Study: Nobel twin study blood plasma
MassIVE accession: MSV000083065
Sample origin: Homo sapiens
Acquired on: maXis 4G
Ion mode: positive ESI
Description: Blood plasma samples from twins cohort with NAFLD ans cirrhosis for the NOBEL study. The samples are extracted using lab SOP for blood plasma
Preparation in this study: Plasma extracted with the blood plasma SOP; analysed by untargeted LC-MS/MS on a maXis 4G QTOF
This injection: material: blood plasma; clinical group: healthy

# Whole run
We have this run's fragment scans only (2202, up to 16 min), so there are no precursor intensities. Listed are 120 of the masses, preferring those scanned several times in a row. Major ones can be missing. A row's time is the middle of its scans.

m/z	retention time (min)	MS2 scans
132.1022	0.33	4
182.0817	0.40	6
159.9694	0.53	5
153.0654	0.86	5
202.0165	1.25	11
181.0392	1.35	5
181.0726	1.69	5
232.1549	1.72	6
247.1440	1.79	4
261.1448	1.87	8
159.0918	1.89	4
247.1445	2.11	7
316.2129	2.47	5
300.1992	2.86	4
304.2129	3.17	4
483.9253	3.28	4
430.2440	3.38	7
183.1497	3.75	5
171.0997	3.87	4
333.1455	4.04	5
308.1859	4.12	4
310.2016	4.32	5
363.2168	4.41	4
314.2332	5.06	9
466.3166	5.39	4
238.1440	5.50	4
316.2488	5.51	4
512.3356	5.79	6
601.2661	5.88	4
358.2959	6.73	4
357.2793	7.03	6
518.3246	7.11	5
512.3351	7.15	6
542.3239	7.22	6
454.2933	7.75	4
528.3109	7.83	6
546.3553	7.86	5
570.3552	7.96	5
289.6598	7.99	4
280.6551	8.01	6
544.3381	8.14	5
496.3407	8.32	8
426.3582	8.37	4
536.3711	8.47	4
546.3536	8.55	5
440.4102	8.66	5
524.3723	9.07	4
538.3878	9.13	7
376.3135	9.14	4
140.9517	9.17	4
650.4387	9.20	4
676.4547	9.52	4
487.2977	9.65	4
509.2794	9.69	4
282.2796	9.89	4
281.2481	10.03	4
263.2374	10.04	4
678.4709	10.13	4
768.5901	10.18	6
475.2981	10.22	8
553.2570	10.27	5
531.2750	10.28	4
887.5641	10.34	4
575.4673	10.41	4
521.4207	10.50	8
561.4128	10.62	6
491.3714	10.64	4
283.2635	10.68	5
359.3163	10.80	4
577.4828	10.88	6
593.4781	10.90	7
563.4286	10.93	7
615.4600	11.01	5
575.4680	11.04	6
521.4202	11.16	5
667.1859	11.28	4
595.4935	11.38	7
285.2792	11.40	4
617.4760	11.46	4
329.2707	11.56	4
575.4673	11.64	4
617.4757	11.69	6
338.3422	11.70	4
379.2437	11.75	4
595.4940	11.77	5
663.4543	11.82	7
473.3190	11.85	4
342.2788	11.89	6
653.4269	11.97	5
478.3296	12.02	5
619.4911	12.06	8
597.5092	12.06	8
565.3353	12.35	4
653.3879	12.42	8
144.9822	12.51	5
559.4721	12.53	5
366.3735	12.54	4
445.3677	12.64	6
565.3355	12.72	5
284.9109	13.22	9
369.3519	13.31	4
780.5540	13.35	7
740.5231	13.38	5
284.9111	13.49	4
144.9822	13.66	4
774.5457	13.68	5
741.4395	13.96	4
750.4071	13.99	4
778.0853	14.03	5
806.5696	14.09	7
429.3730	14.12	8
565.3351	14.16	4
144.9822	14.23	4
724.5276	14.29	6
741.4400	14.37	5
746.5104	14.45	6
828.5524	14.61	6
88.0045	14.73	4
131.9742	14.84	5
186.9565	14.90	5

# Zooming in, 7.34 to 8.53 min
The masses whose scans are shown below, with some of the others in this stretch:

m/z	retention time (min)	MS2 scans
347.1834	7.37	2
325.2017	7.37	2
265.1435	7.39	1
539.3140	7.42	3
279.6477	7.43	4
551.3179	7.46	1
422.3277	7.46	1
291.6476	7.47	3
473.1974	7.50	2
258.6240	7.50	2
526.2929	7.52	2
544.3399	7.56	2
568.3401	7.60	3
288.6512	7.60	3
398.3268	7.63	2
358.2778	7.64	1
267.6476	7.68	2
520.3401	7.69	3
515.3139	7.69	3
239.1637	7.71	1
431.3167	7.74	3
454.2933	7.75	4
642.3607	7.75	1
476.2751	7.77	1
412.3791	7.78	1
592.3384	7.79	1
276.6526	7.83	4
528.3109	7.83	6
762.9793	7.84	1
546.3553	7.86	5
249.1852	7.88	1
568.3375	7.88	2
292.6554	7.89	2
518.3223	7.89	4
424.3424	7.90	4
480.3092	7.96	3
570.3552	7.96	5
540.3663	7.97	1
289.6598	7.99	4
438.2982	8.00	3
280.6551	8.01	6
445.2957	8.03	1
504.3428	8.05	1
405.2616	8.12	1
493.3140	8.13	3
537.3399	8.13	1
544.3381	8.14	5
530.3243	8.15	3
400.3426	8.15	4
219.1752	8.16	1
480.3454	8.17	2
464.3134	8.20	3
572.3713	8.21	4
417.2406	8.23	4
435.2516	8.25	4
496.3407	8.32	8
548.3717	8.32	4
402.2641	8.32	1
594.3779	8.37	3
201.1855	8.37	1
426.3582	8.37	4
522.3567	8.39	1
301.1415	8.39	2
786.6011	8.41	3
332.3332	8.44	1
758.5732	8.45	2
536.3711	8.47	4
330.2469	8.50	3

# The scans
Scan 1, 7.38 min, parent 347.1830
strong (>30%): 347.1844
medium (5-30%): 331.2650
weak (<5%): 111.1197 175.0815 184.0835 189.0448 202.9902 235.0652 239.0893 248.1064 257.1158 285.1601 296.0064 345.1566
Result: Ion formula probably C18H28NaO5+. Another ion of the same compound would help confirm this.

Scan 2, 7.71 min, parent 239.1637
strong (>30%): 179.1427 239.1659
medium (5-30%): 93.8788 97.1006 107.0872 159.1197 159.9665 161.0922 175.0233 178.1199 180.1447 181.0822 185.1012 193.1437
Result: [M+H]+ of C14H22O3; a weak lead is 3,4-Dimethyl-5-pentyl-2-furanpropanoic acid, CCCCCc1oc(CCC(=O)O)c(C)c1C or something close to it. A better scan would help confirm this. (p = 0.51).
Peaks:
  97.1006: C7H13+
  179.1427: C12H19O+ (loss of C2H4O2)
  239.1659: C14H23O3+ (precursor)
Ranked candidates for C14H22O3 [M+H]+:
  3,4-Dimethyl-5-pentyl-2-furanpropanoic acid, CCCCCc1oc(CCC(=O)O)c(C)c1C, p=0.35
  none of these, p=0.65

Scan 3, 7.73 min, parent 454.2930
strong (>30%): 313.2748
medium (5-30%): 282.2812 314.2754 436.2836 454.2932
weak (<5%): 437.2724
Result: [M+H]+ of LPE 16:0, C21H44NO7P (rule-based lipid annotation).
Peaks:
  313.2748: C19H37O3+
  436.2836: C21H43NO6P+ (loss of H2O)
  454.2932: C21H45NO7P+ (precursor)

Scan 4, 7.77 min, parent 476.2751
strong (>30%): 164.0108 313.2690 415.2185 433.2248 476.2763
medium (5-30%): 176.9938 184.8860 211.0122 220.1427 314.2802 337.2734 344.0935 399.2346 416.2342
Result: Appears at about the same time as scan 3, and together they fit one molecule, C21H44NO7P, as [M+H]+ there and [M+Na]+ here. That would make the ion C21H44NNaO7P+.

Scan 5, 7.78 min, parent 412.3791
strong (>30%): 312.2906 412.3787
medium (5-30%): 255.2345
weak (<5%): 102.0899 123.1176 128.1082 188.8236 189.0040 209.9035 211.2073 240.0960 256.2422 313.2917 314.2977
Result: Ion formula probably C25H50NO3+. (p = 0.84).
Peaks:
  123.1176: C9H15+
  312.2906: C19H38NO2+
  412.3787: C25H50NO3+ (precursor)

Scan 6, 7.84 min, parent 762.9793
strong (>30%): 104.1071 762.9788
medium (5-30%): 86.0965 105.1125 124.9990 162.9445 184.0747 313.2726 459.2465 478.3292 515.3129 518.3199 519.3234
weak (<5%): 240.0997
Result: Fragments with one fitting formula: 104.1071 C5H14NO+, 86.0965 C5H12N+. Commonly read as 104.1071 (choline), though other structures fit. No confident formula. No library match.

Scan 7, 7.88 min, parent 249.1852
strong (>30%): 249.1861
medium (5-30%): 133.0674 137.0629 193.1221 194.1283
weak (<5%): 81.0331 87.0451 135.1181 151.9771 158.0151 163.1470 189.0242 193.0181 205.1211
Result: Ion formula probably C16H25O2+.

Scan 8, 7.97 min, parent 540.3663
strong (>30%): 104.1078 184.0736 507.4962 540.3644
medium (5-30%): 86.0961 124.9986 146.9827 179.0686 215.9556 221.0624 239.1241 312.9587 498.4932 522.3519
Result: Ion formula probably C26H55NO8P+. (p = 0.90). Class: Glycerophospholipids.
Peaks:
  86.0961: C5H12N+
  104.1078: C5H14NO+
  184.0736: C5H15NO4P+
  540.3644: C26H55NO8P+ (precursor)
Ranked candidates for C26H54NO8P [M+H]+:
  CCCCCCCCCCCCCCCCCC(=O)OCC(COP(=O)([O-])OCC[N+](C)(C)C)OO, p=0.10
  none of these, p=0.90

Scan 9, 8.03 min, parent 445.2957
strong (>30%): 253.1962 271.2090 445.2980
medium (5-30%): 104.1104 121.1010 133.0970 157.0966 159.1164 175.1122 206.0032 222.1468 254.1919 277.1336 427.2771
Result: Ion formula probably C27H41O5+. Much of the strong signal is not assigned to this ion.

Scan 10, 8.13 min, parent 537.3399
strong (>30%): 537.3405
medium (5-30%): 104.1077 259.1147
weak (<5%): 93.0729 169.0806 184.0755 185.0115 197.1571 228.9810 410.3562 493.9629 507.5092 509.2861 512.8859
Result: Fragments with one fitting formula: 104.1077 C5H14NO+. Commonly read as 104.1077 (choline), though other structures fit. No confident formula. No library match.

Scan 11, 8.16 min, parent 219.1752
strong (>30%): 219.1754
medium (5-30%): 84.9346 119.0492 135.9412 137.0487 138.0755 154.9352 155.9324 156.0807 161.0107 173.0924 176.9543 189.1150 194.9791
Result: Ion formula probably C15H23O+. A better scan would help confirm this.

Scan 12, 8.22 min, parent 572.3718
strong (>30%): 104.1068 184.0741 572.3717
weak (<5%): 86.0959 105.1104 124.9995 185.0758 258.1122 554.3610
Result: lysophosphatidylcholine; LPC 22:4; C30H54NO7P; [M+H]+.
Peaks:
  86.0959: C5H12N+
  104.1068: C5H14NO+
  124.9995: C2H6O4P+
  184.0741: C5H15NO4P+
  258.1122: C15H16NO3+
  554.3610: C30H53NO6P+ (loss of H2O)
  572.3717: C30H55NO7P+ (precursor)

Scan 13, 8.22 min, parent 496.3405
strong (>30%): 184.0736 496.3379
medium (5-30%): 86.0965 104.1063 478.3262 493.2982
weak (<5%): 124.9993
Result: [M+H]+ of LPC 16:0, C24H50NO7P (rule-based lipid annotation).
Peaks:
  86.0965: C5H12N+
  104.1063: C5H14NO+
  124.9993: C2H6O4P+
  184.0736: C5H15NO4P+
  496.3379: C24H51NO7P+ (precursor)

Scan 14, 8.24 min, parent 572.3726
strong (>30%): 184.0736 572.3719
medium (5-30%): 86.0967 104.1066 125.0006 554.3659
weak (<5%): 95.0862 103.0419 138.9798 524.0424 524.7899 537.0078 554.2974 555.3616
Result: Fragments are those of a lysophosphatidylcholine. Mass fits LPC 22:4, C30H54NO7P, as [M+H]+.
Peaks:
  86.0967: C5H12N+
  95.0862: C7H11+
  104.1066: C5H14NO+
  125.0006: C2H6O4P+
  138.9798: C2H4O5P+
  184.0736: C5H15NO4P+
  572.3719: C30H55NO7P+ (precursor)

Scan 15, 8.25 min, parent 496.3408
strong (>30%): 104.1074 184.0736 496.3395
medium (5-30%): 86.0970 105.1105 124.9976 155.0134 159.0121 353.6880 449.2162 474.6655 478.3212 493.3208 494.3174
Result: [M+H]+ of LPC 16:0, C24H50NO7P (rule-based lipid annotation).
Peaks:
  86.0970: C5H12N+
  104.1074: C5H14NO+
  184.0736: C5H15NO4P+
  496.3395: C24H51NO7P+ (precursor)

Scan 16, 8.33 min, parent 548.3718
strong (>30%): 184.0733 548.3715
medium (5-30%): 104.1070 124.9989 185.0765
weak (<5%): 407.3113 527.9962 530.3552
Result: Lipid: LPC 20:2 (C28H54NO7P, [M+H]+). Double-bond position and branching are not determined.
Peaks:
  104.1070: C5H14NO+
  184.0733: C5H15NO4P+
  548.3715: C28H55NO7P+ (precursor)

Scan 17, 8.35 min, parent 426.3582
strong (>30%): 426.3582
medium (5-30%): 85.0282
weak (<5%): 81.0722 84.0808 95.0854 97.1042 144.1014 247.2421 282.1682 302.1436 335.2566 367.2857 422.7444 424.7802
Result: Fragments are those of a acylcarnitine. Mass fits CAR 18:1, C25H47NO4, as [M+H]+.
Peaks:
  84.0808: C5H10N+
  85.0282: C4H5O2+
  95.0854: C7H11+
  144.1014: C7H14NO2+
  247.2421: C18H31+
  367.2857: C22H39O4+ (loss of C3H9N)
  426.3582: C25H48NO4+ (precursor)

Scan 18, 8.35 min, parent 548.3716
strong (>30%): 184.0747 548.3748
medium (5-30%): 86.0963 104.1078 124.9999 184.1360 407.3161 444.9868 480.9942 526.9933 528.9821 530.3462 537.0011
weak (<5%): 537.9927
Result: Level 3: LPC 20:2 | C28H54NO7P | [M+H]+.
Peaks:
  86.0963: C5H12N+
  104.1078: C5H14NO+
  124.9999: C2H6O4P+
  407.3161: C25H43O4+
  548.3748: C28H55NO7P+ (precursor)

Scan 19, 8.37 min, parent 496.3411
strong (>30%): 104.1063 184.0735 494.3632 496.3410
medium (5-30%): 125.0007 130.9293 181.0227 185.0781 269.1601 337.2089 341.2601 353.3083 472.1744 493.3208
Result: Lipid: LPC 16:0 (C24H50NO7P, [M+H]+).
Peaks:
  104.1063: C5H14NO+
  125.0007: C2H6O4P+
  184.0735: C5H15NO4P+
  496.3410: C24H51NO7P+ (precursor)

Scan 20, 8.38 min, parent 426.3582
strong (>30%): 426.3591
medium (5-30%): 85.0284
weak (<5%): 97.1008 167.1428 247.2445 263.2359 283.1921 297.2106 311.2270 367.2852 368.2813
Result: C25H47NO4, [M+H]+: CAR 18:1 or an isomer (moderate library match).
Peaks:
  85.0284: C4H5O2+
  367.2852: C22H39O4+ (loss of C3H9N)
  426.3591: C25H48NO4+ (precursor)

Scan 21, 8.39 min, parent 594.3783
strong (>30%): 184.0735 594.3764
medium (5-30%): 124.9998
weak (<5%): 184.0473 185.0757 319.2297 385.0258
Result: A weak lead: PC 21:1;O, C29H56NO9P, [M+H]+. (p = 0.58).
Peaks:
  124.9998: C2H6O4P+
  184.0735: C5H15NO4P+
  594.3764: C29H57NO9P+ (precursor)

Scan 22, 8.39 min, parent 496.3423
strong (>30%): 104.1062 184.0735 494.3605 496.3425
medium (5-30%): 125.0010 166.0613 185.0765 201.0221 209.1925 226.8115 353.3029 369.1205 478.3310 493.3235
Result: [M+H]+ of LPC 16:0, C24H50NO7P (rule-based lipid annotation).
Peaks:
  104.1062: C5H14NO+
  125.0010: C2H6O4P+
  184.0735: C5H15NO4P+
  478.3310: C24H49NO6P+ (loss of H2O)
  496.3425: C24H51NO7P+ (precursor)

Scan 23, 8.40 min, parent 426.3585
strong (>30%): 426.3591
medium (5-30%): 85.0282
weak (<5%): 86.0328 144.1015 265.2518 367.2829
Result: Fragments are those of a acylcarnitine. Mass fits CAR 18:1, C25H47NO4, as [M+H]+.
Peaks:
  85.0282: C4H5O2+
  144.1015: C7H14NO2+
  426.3591: C25H48NO4+ (precursor)

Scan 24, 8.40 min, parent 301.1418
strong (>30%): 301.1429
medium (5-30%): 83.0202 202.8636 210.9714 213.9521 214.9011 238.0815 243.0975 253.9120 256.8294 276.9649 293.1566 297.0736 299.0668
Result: Ion formula probably C16H22NaO4+. A better scan would help confirm this.

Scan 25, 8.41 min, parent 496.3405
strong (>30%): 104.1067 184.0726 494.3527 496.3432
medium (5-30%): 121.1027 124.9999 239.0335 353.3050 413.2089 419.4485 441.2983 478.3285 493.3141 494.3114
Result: Lipid: LPC 16:0 (C24H50NO7P, [M+H]+).
Peaks:
  104.1067: C5H14NO+
  124.9999: C2H6O4P+
  184.0726: C5H15NO4P+
  353.3050: C22H41O3+
  441.2983: C21H46O7P+ (loss of C3H5N)
  478.3285: C24H49NO6P+ (loss of H2O)
  496.3432: C24H51NO7P+ (precursor)

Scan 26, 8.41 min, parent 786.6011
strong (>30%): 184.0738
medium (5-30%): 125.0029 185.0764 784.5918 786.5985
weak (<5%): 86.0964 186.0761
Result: PC 36:2, C44H84NO8P, [M+H]+; phosphatidylcholine by its class-specific fragments. Only the total of carbons and double bonds is known.
Peaks:
  86.0964: C5H12N+
  184.0738: C5H15NO4P+

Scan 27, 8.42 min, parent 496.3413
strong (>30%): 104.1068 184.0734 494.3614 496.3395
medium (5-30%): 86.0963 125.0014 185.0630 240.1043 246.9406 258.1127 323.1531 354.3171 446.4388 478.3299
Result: Level 3: LPC 16:0 | C24H50NO7P | [M+H]+.
Peaks:
  86.0963: C5H12N+
  104.1068: C5H14NO+
  184.0734: C5H15NO4P+
  478.3299: C24H49NO6P+ (loss of H2O)
  496.3395: C24H51NO7P+ (precursor)

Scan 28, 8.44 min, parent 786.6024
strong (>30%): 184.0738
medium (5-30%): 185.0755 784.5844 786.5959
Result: [M+H]+ of PC 36:2, C44H84NO8P (rule-based lipid annotation).
Peaks:
  184.0738: C5H15NO4P+
  786.5959: C44H85NO8P+ (precursor)

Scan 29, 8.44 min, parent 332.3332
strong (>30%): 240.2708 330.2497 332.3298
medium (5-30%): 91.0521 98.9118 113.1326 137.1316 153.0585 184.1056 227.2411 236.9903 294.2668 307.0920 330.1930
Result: Fragments with one fitting formula: 113.1326 C8H17+. No confident formula. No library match.

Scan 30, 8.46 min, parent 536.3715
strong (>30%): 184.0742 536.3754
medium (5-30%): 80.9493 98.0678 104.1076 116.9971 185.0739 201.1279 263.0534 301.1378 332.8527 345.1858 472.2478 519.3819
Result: Fragments are those of a lysophosphatidylcholine. Mass fits LPC 19:1, C27H54NO7P, as [M+H]+.
Peaks:
  104.1076: C5H14NO+
  184.0742: C5H15NO4P+
  201.1279: C14H17O+
  536.3754: C27H55NO7P+ (precursor)

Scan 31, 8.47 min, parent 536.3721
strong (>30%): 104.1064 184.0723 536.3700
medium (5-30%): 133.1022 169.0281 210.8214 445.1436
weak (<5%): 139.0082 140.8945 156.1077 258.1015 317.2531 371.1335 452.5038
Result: [M+H]+ of LPC 19:1, C27H54NO7P (rule-based lipid annotation). The chain is known only by its carbons and double bonds.
Peaks:
  104.1064: C5H14NO+
  133.1022: C10H13+
  536.3700: C27H55NO7P+ (precursor)

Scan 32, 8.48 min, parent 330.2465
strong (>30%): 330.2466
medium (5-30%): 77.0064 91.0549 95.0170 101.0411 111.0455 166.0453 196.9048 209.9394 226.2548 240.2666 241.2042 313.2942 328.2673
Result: Fragments with one fitting formula: 91.0549 C7H7+. Commonly read as 91.0549 (benzyl or tropylium), though other structures fit. No confident formula. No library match.

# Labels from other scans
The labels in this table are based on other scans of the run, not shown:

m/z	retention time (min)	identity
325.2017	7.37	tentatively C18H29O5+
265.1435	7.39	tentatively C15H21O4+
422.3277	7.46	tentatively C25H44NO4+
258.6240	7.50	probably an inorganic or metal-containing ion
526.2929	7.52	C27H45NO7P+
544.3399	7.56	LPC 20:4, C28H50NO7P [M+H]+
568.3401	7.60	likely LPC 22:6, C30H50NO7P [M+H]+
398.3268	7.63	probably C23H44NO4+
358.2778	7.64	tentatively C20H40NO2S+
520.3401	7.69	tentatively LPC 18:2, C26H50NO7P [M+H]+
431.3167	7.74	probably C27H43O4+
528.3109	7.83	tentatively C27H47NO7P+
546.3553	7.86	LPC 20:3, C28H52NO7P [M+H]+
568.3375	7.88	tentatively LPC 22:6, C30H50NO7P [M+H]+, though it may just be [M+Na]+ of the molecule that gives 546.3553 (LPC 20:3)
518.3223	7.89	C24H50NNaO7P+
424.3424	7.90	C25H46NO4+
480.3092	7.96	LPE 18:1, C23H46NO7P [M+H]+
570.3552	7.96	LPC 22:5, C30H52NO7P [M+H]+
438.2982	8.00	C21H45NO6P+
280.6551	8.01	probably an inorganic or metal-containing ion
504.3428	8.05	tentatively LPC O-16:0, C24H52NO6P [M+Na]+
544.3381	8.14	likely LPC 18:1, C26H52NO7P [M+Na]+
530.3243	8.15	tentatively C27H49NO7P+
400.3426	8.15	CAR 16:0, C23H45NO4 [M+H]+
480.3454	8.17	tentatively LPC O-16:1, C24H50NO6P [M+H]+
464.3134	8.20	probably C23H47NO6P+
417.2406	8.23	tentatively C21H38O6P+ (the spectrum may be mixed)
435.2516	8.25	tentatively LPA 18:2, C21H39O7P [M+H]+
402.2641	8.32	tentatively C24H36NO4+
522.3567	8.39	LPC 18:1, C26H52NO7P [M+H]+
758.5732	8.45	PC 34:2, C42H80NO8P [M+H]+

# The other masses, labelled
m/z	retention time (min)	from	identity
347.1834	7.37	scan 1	tentatively C18H28NaO5+
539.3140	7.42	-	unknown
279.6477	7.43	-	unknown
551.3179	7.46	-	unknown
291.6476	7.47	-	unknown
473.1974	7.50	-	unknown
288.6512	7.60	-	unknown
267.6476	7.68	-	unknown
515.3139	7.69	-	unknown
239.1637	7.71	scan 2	tentatively 3,4-Dimethyl-5-pentyl-2-furanpropanoic acid or an isomer, C14H22O3 [M+H]+
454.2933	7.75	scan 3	LPE 16:0, C21H44NO7P [M+H]+
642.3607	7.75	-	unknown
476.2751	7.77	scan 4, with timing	probably [M+Na]+ of the molecule that gives 454.2933 (LPE 16:0)
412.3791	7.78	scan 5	tentatively C25H50NO3+
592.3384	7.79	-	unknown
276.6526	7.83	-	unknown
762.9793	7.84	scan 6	unknown
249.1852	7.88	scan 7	tentatively C16H25O2+
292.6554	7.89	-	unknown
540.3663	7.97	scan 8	tentatively C26H55NO8P+
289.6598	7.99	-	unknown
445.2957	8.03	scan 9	tentatively C27H41O5+ (the spectrum may be mixed)
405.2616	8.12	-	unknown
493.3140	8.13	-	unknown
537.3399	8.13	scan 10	unknown
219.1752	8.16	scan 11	tentatively C15H23O+
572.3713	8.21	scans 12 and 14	LPC 22:4, C30H54NO7P [M+H]+
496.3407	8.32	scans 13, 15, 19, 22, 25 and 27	LPC 16:0, C24H50NO7P [M+H]+
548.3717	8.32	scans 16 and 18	LPC 20:2, C28H54NO7P [M+H]+
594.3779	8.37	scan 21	tentatively PC 21:1;O, C29H56NO9P [M+H]+
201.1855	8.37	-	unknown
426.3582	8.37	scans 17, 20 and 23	CAR 18:1, C25H47NO4 [M+H]+
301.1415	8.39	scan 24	tentatively C16H22NaO4+
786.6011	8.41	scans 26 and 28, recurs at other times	PC 36:2, C44H84NO8P [M+H]+ (perhaps background, or a peak's tail)
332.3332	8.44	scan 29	unknown
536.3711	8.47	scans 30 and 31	LPC 19:1, C27H54NO7P [M+H]+
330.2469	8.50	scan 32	unknown

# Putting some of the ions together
- At 7.75 min, 2 masses probably come from one molecule, LPE 16:0 (C21H44NO7P): 454.2933 [M+H]+ and 476.2751 [M+Na]+.